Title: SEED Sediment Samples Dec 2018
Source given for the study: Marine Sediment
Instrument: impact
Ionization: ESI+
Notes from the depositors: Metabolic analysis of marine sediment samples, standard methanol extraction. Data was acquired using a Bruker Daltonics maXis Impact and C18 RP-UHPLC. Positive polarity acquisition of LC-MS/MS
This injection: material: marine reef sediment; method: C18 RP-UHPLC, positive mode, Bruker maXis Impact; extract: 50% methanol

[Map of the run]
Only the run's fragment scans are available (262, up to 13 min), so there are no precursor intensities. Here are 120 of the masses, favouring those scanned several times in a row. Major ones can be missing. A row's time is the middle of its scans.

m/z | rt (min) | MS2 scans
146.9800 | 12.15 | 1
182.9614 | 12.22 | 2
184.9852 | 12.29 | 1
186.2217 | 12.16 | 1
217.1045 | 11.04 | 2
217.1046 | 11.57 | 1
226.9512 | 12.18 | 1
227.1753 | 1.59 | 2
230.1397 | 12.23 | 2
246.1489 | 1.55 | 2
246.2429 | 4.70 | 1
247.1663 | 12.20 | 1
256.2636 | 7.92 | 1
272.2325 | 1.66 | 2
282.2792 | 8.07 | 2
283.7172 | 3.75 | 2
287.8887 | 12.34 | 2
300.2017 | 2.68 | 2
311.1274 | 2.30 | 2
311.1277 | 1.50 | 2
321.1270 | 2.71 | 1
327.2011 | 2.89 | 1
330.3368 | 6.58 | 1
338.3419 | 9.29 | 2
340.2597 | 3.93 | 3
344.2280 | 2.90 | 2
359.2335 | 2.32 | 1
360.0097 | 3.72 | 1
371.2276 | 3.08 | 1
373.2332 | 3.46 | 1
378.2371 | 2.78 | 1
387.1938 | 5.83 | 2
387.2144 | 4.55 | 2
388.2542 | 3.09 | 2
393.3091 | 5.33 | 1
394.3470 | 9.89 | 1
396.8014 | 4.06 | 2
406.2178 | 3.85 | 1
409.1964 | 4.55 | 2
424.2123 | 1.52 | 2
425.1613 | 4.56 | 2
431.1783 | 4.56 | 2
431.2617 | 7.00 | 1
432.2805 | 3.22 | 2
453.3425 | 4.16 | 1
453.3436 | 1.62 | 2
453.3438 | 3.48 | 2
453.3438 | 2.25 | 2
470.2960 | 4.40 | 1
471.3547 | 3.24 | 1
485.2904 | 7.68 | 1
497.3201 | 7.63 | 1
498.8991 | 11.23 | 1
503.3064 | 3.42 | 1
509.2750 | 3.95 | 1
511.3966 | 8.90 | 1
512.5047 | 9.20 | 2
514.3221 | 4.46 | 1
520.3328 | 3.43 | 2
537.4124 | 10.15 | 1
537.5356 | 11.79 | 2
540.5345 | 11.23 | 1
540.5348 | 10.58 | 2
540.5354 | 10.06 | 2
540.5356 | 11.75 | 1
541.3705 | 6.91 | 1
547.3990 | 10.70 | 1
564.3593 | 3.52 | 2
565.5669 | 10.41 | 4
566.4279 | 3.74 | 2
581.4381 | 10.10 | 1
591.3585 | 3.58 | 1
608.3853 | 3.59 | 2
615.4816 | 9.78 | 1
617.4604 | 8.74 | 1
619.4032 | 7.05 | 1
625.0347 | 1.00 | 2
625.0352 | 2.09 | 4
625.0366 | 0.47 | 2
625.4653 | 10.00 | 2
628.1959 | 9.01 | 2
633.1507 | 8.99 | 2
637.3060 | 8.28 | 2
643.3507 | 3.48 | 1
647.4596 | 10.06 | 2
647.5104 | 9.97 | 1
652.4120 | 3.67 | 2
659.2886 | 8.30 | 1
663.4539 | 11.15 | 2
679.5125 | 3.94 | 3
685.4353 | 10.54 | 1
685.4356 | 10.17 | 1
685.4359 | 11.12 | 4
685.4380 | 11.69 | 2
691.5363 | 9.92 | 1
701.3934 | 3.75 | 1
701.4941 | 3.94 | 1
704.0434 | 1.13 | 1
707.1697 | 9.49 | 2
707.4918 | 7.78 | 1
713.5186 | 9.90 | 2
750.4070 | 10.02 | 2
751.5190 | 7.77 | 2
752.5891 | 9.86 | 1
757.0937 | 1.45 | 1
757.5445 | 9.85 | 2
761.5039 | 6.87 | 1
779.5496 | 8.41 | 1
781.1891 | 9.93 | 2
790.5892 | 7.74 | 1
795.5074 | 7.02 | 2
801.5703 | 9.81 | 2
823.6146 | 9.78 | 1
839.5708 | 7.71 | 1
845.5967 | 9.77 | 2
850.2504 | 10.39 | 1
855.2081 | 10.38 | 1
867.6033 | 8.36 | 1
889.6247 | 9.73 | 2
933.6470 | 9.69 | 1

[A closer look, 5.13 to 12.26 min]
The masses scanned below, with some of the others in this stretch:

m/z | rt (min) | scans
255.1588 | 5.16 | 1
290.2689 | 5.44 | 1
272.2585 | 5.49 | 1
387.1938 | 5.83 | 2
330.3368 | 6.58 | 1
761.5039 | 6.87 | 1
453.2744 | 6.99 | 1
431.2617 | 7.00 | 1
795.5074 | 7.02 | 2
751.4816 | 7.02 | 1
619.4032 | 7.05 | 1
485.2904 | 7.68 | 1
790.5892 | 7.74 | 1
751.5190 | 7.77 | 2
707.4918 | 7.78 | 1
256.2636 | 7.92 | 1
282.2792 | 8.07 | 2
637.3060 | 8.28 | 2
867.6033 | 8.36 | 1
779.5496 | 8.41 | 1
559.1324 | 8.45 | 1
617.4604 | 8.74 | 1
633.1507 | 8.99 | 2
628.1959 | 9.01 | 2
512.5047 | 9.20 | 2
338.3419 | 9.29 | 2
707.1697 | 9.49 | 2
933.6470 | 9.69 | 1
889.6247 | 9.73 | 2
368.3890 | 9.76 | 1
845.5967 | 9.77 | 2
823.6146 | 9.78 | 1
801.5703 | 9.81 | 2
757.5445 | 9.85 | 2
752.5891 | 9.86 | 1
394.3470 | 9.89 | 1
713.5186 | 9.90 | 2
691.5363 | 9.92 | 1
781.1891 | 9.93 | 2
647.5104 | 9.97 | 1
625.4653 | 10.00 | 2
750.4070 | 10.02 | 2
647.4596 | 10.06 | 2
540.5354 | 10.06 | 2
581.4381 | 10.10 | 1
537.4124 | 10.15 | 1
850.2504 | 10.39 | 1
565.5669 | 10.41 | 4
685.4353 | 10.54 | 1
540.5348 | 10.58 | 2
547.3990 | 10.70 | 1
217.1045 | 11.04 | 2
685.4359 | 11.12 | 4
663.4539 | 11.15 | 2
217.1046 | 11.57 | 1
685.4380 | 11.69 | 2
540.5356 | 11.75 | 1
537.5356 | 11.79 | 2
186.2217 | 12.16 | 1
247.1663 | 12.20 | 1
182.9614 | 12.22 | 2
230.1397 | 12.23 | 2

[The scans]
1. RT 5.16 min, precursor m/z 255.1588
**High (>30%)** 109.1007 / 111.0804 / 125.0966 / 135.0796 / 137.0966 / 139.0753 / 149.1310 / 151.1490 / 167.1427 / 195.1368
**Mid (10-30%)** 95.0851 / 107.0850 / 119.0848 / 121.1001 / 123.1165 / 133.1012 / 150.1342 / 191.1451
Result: Ion formula C14H23O4+; adduct and structure open.
Peak formulas, by exact mass:
- m/z 95.0851 C7H11+ loss of C7H12O4
- m/z 107.0850 C8H11+ loss of C6H12O4
- m/z 109.1007 C8H13+ loss of C6H10O4
- m/z 111.0804 C7H11O+ loss of C7H12O3
- m/z 119.0848 C9H11+ loss of C5H12O4
- m/z 121.1001 C9H13+ loss of C5H10O4
- m/z 123.1165 C9H15+ loss of C5H8O4
- m/z 125.0966 C8H13O+ loss of C6H10O3
- m/z 133.1012 C10H13+ loss of C4H10O4
- m/z 135.0796 C9H11O+ loss of C5H12O3
- m/z 137.0966 C9H13O+ loss of C5H10O3
- m/z 139.0753 C8H11O2+ loss of C6H12O2
- m/z 167.1427 C11H19O+ loss of C3H4O3
- m/z 195.1368 C12H19O2+ loss of C2H4O2

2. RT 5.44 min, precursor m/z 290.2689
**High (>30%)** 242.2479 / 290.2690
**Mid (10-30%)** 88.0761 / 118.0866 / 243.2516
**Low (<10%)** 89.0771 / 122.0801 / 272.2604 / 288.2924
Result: Tentative composition C16H36NO3+.
Peak formulas, by exact mass:
- m/z 88.0761 C4H10NO+
- m/z 118.0866 C5H12NO2+ loss of C11H24O
- m/z 242.2479 C15H32NO+ loss of CH4O2
- m/z 290.2690 precursor
Structure candidates for C16H36NO3 [M]+, most likely first:
- dodecyl-hydroxy-bis(2-hydroxyethyl)azanium, CCCCCCCCCCCC[N+](O)(CCO)CCO, p=43%
- other, p=57%

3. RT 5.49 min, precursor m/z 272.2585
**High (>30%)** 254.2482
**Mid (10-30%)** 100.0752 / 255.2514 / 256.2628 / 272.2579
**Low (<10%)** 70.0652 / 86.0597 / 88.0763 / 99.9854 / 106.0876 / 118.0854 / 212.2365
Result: C16H34NO2+; most likely C16H33NO2 as [M+H]+. No structure assigned.
Peak formulas, by exact mass:
- m/z 70.0652 C4H8N+
- m/z 86.0597 C4H8NO+ loss of C12H26O
- m/z 88.0763 C4H10NO+ loss of C12H24O
- m/z 100.0752 C5H10NO+ loss of C11H24O
- m/z 118.0854 C5H12NO2+ loss of C11H22
- m/z 212.2365 C14H30N+ loss of C2H4O2
- m/z 254.2482 C16H32NO+ loss of H2O
- m/z 272.2579 precursor
Structure candidates for C16H33NO2 [M+H]+, most likely first:
- CCCCCCCCCCCCN1CCOC(O)C1 (in silico), p=11%
- other, p=89%

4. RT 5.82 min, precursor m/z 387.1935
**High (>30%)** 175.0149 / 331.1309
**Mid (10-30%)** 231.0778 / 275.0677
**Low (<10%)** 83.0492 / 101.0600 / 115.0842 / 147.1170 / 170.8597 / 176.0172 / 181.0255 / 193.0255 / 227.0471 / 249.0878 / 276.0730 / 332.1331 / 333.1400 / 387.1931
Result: Tentative composition C19H32O6P+.
Peak formulas, by exact mass:
- m/z 175.0149 C6H8O4P+
- m/z 227.0471 C10H12O4P+ loss of C9H20O2
- m/z 231.0778 C10H16O4P+ loss of C9H16O2
- m/z 275.0677 C11H16O6P+ loss of C8H16
- m/z 331.1309 C15H24O6P+ loss of C4H8
- m/z 387.1931 precursor
Structure candidates for C19H31O6P [M+H]+, most likely first:
- CC(C)(C)c1ccc(OP2(=O)OCC(CO)(CO)CO2)c(C(C)(C)C)c1 (in silico), p=18%
- other, p=82%

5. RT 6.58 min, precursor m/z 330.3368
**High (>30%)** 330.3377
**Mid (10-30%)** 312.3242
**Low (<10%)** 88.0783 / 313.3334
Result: C20H44NO2+; most likely C20H43NO2 as [M+H]+. No structure assigned.
Peak formulas, by exact mass:
- m/z 312.3242 C20H42NO+ loss of H2O
- m/z 330.3377 precursor

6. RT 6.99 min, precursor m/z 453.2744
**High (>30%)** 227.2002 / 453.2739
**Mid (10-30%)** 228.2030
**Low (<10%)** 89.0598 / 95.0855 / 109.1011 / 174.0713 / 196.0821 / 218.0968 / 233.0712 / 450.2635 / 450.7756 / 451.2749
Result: Tentatively Repaglinide, CCOc1cc(CC(=O)NC(CC(C)C)c2ccccc2N2CCCCC2)ccc1C(=O)O (C27H36N2O4, [M+H]+). A better scan would help confirm this.
Peak formulas, by exact mass:
- m/z 95.0855 C7H11+
- m/z 109.1011 C8H13+
- m/z 227.2002 C14H27O2+
- m/z 233.0712 C15H9N2O+
- m/z 453.2739 precursor
Structure candidates for C27H36N2O4 [M+H]+, most likely first:
- Repaglinide, CCOc1cc(CC(=O)NC(CC(C)C)c2ccccc2N2CCCCC2)ccc1C(=O)O, p=55%
- other, p=45%

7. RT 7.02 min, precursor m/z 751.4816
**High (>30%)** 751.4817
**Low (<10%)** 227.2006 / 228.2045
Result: Tentatively CCCCCCCCCCCC(=O)OCCOCCOCCOCCOCCOCCOCCOCCOCCOCCOCCOCCO or a related isomer (C36H72O14, [M+Na]+).
Peak formulas, by exact mass:
- m/z 227.2006 C14H27O2+
- m/z 751.4817 precursor

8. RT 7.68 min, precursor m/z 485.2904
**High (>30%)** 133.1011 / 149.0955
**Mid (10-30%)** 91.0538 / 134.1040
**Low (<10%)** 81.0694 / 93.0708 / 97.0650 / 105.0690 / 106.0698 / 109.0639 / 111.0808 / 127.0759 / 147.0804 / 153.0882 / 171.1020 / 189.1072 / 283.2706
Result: Level 3: C29H40O6 | [M+H]+ | CCCc1ccc(C2OC(C(O)CO)C3OC(c4ccc(CCC)cc4)OC(CCC)C3O2)cc1 or isomer. Class: Benzenoids / Benzene and substituted derivatives.
Peak formulas, by exact mass:
- m/z 91.0538 C7H7+
- m/z 105.0690 C8H9+
- m/z 111.0808 C7H11O+
- m/z 133.1011 C10H13+
- m/z 147.0804 C10H11O+
- m/z 149.0955 C10H13O+

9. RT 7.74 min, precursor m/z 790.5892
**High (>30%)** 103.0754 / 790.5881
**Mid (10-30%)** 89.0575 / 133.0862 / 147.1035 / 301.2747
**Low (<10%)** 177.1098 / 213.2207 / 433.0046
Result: Ion formula C39H84NO14+; adduct and structure open. Likely class: Organooxygen compounds.
Peak formulas, by exact mass:
- m/z 103.0754 C5H11O2+
- m/z 133.0862 C6H13O3+
- m/z 213.2207 C14H29O+
- m/z 301.2747 C21H35N+•
- m/z 790.5881 precursor

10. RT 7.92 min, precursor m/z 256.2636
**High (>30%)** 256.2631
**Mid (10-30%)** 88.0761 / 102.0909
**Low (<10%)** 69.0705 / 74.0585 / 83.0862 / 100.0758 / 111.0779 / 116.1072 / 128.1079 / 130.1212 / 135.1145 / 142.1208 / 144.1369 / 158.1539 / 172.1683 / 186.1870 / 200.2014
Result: [M+H]+ of C16H33NO; probably amylamine-C11:0, CCCCCCCCCCC(=O)NCCCCC or a near isomer. Likely class: Fatty Acyls.
Peak formulas, by exact mass:
- m/z 69.0705 C5H9+ loss of C11H25NO
- m/z 83.0862 C6H11+ loss of C10H23NO
- m/z 88.0761 C4H10NO+ loss of C12H24
- m/z 100.0758 C5H10NO+ loss of C11H24
- m/z 102.0909 C5H12NO+ loss of C11H22
- m/z 116.1072 C6H14NO+ loss of C10H20
- m/z 158.1539 C9H20NO+ loss of C7H14
- m/z 172.1683 C10H22NO+ loss of C6H12
- m/z 200.2014 C12H26NO+ loss of C4H8
- m/z 256.2631 precursor

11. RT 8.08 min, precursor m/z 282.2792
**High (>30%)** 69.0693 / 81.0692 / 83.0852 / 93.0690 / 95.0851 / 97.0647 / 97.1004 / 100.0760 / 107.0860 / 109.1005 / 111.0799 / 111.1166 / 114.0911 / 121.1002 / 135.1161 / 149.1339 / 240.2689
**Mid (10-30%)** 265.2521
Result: A weak lead: FA 18:1 amide, C18H35NO, [M+H]+.
Peak formulas, by exact mass:
- m/z 69.0693 C5H9+
- m/z 81.0692 C6H9+
- m/z 83.0852 C6H11+ loss of C12H25NO
- m/z 93.0690 C7H9+
- m/z 95.0851 C7H11+ loss of C11H25NO
- m/z 97.0647 C6H9O+ loss of C12H27N
- m/z 97.1004 C7H13+ loss of C11H23NO
- m/z 100.0760 C5H10NO+ loss of C13H26
- m/z 107.0860 C8H11+
- m/z 109.1005 C8H13+ loss of C10H23NO
- m/z 111.0799 C7H11O+ loss of C11H25N
- m/z 111.1166 C8H15+ loss of C10H21NO
- m/z 114.0911 C6H12NO+ loss of C12H24
- m/z 121.1002 C9H13+
- m/z 135.1161 C10H15+
- m/z 240.2689 C16H34N+ loss of C2H2O
- m/z 265.2521 C18H33O+ loss of NH3

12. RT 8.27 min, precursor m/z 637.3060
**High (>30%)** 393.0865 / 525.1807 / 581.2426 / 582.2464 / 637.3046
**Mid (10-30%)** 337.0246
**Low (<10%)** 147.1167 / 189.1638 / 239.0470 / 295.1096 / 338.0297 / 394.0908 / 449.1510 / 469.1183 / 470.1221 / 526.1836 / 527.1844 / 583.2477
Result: Tentative composition C33H51O8P2+.
Peak formulas, by exact mass:
- m/z 147.1167 C11H15+
- m/z 239.0470 C11H12O4P+
- m/z 337.0246 C18H10O5P+
- m/z 393.0865 C15H23O8P2+
- m/z 525.1807 C25H35O8P2+ loss of C8H16
- m/z 581.2426 C29H43O8P2+ loss of C4H8
- m/z 637.3046 precursor
Structure candidates for C33H50O8P2 [M+H]+, most likely first:
- CC(C)(C)c1ccc(OP2(=O)OCC3(CO2)COP(=O)(Oc2ccc(C(C)(C)C)cc2C(C)(C)C)OC3)c(C(C)(C)C)c1, p=47%
- other, p=53%

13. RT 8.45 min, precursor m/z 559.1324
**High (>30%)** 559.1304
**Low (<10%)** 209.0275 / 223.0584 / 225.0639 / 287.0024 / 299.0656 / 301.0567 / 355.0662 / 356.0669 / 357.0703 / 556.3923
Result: Likely siloxane background ion. A better scan would help confirm this.

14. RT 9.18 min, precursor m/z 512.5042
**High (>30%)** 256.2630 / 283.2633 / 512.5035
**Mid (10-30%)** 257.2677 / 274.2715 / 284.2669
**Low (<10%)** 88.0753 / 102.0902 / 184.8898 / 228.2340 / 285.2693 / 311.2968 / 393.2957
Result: Ion formula C32H66NO3+; adduct and structure open. A better scan would help confirm this.
Peak formulas, by exact mass:
- m/z 88.0753 C4H10NO+
- m/z 256.2630 C16H34NO+
- m/z 283.2633 C18H35O2+
- m/z 512.5035 precursor

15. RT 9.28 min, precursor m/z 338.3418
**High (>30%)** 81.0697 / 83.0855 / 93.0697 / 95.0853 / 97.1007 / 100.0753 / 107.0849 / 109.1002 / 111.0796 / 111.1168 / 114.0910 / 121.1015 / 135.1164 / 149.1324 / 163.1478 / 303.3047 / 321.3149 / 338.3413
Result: C22H44NO+; most likely C22H43NO as [M+H]+. No structure assigned. Likely class: Fatty Acyls.
Peak formulas, by exact mass:
- m/z 81.0697 C6H9+
- m/z 83.0855 C6H11+
- m/z 93.0697 C7H9+
- m/z 95.0853 C7H11+
- m/z 97.1007 C7H13+
- m/z 100.0753 C5H10NO+
- m/z 107.0849 C8H11+
- m/z 109.1002 C8H13+
- m/z 111.0796 C7H11O+
- m/z 111.1168 C8H15+
- m/z 114.0910 C6H12NO+
- m/z 121.1015 C9H13+
- m/z 135.1164 C10H15+
- m/z 149.1324 C11H17+
- m/z 163.1478 C12H19+
- m/z 303.3047 C22H39+ loss of H2O + NH3
- m/z 321.3149 C22H41O+ loss of NH3
- m/z 338.3413 precursor

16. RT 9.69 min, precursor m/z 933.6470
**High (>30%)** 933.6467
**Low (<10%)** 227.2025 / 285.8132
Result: Tentative composition C48H94NaO15+. Another ion of the same compound would help confirm this.

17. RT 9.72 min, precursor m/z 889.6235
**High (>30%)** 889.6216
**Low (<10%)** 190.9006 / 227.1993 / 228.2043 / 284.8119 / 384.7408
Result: Tentative composition C46H90NaO14+. A better scan would help confirm this.

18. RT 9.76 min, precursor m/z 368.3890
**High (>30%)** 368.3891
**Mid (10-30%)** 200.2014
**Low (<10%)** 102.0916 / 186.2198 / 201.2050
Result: Tentative composition C24H50NO+. A better scan would help confirm this.

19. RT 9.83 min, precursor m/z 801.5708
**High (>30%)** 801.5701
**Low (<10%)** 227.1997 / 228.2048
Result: Tentatively CCCCCCCCCCCC(=O)OCCOCCOCCOCCOCCOCCOCCOCCOCCOC(=O)CCCCCCCCCCC or a related isomer (C42H82O12, [M+Na]+). Likely class: Glycerolipids. Another ion of the same compound would help confirm this.
Peak formulas, by exact mass:
- m/z 227.1997 C14H27O2+
- m/z 801.5701 precursor

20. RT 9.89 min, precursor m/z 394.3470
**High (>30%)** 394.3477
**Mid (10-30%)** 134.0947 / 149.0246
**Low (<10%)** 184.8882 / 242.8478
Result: Tentative composition C28H44N+.

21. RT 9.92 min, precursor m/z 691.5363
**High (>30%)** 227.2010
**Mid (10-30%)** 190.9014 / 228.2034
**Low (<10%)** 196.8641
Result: Tentative composition C38H75O10+. Another ion of the same compound would help confirm this.

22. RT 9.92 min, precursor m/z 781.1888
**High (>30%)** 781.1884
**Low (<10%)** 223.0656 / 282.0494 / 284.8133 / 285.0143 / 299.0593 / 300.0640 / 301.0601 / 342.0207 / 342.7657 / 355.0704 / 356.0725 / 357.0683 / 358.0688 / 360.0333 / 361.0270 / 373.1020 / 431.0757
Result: Likely siloxane background ion. A better scan would help confirm this.

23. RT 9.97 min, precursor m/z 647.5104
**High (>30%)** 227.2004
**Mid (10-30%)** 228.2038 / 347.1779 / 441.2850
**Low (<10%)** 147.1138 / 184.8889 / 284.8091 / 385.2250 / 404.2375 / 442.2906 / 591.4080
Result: C36H71O9+; most likely C36H70O9 as [M+H]+. No structure assigned.
Peak formulas, by exact mass:
- m/z 227.2004 C14H27O2+
Structure candidates, most likely first:
- CCCCCCCCCCCC(=O)OCCOCCOCCOCCOCCOCCOC(=O)CCCCCCCCCCC as [M+H]+, p=25%
- CCCCCCCCCCCC(=O)OCCOCCOCCOCCOCCOCCOCCOCCOCCCCCCCC as [M+H-H2O]+, p=5%
- other, p=70%

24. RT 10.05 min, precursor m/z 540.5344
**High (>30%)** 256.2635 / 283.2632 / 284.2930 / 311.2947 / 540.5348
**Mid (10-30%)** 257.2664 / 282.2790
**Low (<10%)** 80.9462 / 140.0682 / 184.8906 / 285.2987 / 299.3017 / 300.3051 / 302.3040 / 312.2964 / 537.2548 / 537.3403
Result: Ion formula C34H70NO3+; adduct and structure open.
Peak formulas, by exact mass:
- m/z 256.2635 C16H34NO+
- m/z 282.2790 C18H36NO+
- m/z 283.2632 C18H35O2+
- m/z 302.3040 C18H40NO2+
- m/z 311.2947 C20H39O2+
- m/z 540.5348 precursor

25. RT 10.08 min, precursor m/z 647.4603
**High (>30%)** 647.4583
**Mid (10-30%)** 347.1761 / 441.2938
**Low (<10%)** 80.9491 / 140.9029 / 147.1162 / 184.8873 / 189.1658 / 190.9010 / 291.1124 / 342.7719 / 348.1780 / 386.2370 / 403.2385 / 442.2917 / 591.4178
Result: Ion formula C42H64O3P+; adduct and structure open. A better scan would help confirm this.

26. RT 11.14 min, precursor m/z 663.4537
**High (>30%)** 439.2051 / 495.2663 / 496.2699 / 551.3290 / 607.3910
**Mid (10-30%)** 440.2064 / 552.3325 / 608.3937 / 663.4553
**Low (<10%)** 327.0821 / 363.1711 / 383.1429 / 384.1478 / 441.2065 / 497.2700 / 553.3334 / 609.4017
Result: [M+H]+, C42H63O4P, CC(C)(C)c1ccc(OP(=O)(Oc2ccc(C(C)(C)C)cc2C(C)(C)C)Oc2ccc(C(C)(C)C)cc2C(C)(C)C)c(C(C)(C)C)c1, Tris(2,4-di-tert-butylphenyl)phosphate [level 2]. Belongs to Organic phosphoric acids and derivatives.
Peak formulas, by exact mass:
- m/z 495.2663 C30H40O4P+ loss of C12H24
- m/z 551.3290 C34H48O4P+ loss of C8H16
- m/z 607.3910 C38H56O4P+ loss of C4H8
- m/z 663.4553 precursor

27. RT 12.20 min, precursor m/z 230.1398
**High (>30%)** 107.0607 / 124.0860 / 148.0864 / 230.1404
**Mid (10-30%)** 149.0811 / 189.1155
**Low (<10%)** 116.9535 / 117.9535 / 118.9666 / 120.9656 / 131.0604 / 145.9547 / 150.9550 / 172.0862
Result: Ion formula C12H16N5+; adduct and structure open. Likely class: Diazines.
Peak formulas, by exact mass:
- m/z 107.0607 C6H7N2+ loss of C6H9N3
- m/z 124.0860 C6H10N3+ loss of C6H6N2
- m/z 131.0604 C8H7N2+ loss of C4H9N3
- m/z 148.0864 C8H10N3+ loss of C4H6N2
- m/z 149.0811 C7H9N4+ loss of C5H7N
- m/z 172.0862 C10H10N3+ loss of C2H6N2
- m/z 230.1404 precursor

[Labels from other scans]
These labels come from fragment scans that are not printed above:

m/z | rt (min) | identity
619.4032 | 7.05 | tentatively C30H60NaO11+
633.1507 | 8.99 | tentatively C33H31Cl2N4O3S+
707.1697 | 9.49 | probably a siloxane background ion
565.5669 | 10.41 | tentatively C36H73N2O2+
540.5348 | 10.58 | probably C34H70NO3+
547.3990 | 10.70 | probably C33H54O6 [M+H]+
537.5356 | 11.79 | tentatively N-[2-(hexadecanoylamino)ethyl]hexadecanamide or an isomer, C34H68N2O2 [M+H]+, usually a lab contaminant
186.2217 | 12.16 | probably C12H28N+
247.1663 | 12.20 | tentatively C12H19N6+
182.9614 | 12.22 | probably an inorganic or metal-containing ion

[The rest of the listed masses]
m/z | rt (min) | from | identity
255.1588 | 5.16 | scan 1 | C14H23O4+
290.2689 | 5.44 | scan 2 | tentatively C16H36NO3+
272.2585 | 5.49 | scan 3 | probably C16H33NO2 [M+H]+
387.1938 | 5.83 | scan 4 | tentatively C19H32O6P+
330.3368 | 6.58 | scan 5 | probably C20H43NO2 [M+H]+
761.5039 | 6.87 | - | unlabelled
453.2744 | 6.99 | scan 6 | tentatively Repaglinide, C27H36N2O4 [M+H]+
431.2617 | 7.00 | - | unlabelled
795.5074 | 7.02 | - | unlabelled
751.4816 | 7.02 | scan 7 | tentatively CCCCCCCCCCCC(=O)OCCOCCOCCOCCOCCOCCOCCOCCOCCOCCOCCOCCO or an isomer, C36H72O14 [M+Na]+, usually a lab contaminant
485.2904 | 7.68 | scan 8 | tentatively CCCc1ccc(C2OC(C(O)CO)C3OC(c4ccc(CCC)cc4)OC(CCC)C3O2)cc1 or an isomer, C29H40O6 [M+H]+
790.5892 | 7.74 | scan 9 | C39H84NO14+
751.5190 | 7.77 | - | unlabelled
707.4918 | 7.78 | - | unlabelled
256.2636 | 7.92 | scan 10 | likely amylamine-C11:0 or an isomer, C16H33NO [M+H]+
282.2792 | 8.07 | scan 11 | tentatively FA 18:1 amide, C18H35NO [M+H]+, usually a lab contaminant
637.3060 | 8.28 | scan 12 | tentatively C33H51O8P2+
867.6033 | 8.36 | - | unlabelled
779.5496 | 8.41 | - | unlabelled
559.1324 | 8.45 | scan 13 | probably a siloxane background ion
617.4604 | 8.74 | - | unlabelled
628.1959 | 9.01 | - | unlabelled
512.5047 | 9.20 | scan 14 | probably C32H66NO3+
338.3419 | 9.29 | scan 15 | probably C22H43NO [M+H]+
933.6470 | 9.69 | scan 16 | tentatively C48H94NaO15+
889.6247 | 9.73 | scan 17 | tentatively C46H90NaO14+
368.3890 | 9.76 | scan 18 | tentatively C24H50NO+
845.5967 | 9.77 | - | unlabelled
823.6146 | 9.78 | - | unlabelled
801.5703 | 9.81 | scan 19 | tentatively CCCCCCCCCCCC(=O)OCCOCCOCCOCCOCCOCCOCCOCCOCCOC(=O)CCCCCCCCCCC or an isomer, C42H82O12 [M+Na]+, usually a lab contaminant
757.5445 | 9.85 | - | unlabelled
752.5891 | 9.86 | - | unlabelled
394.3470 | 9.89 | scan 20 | tentatively C28H44N+
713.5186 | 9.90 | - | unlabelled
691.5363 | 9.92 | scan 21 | tentatively C38H75O10+
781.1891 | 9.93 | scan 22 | probably a siloxane background ion
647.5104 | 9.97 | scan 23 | probably C36H70O9 [M+H]+
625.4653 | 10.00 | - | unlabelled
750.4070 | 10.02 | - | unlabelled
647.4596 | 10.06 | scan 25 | probably C42H64O3P+
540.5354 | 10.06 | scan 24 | C34H70NO3+
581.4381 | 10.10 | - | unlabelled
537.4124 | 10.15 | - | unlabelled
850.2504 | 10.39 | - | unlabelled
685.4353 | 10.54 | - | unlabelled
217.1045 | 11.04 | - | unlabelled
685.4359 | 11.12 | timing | probably [M+Na]+ of the molecule that gives 663.4539 (putatively Tris(2,4-di-tert-butylphenyl)phosphate), usually a lab contaminant
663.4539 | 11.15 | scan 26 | putatively Tris(2,4-di-tert-butylphenyl)phosphate, C42H63O4P [M+H]+, usually a lab contaminant
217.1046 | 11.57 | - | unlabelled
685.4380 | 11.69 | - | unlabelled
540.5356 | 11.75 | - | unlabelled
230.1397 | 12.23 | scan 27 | C12H16N5+

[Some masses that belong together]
- At 11.15 min, 2 masses probably come from one molecule, putatively Tris(2,4-di-tert-butylphenyl)phosphate (C42H63O4P), usually a lab contaminant: 663.4539 [M+H]+ and 685.4359 [M+Na]+.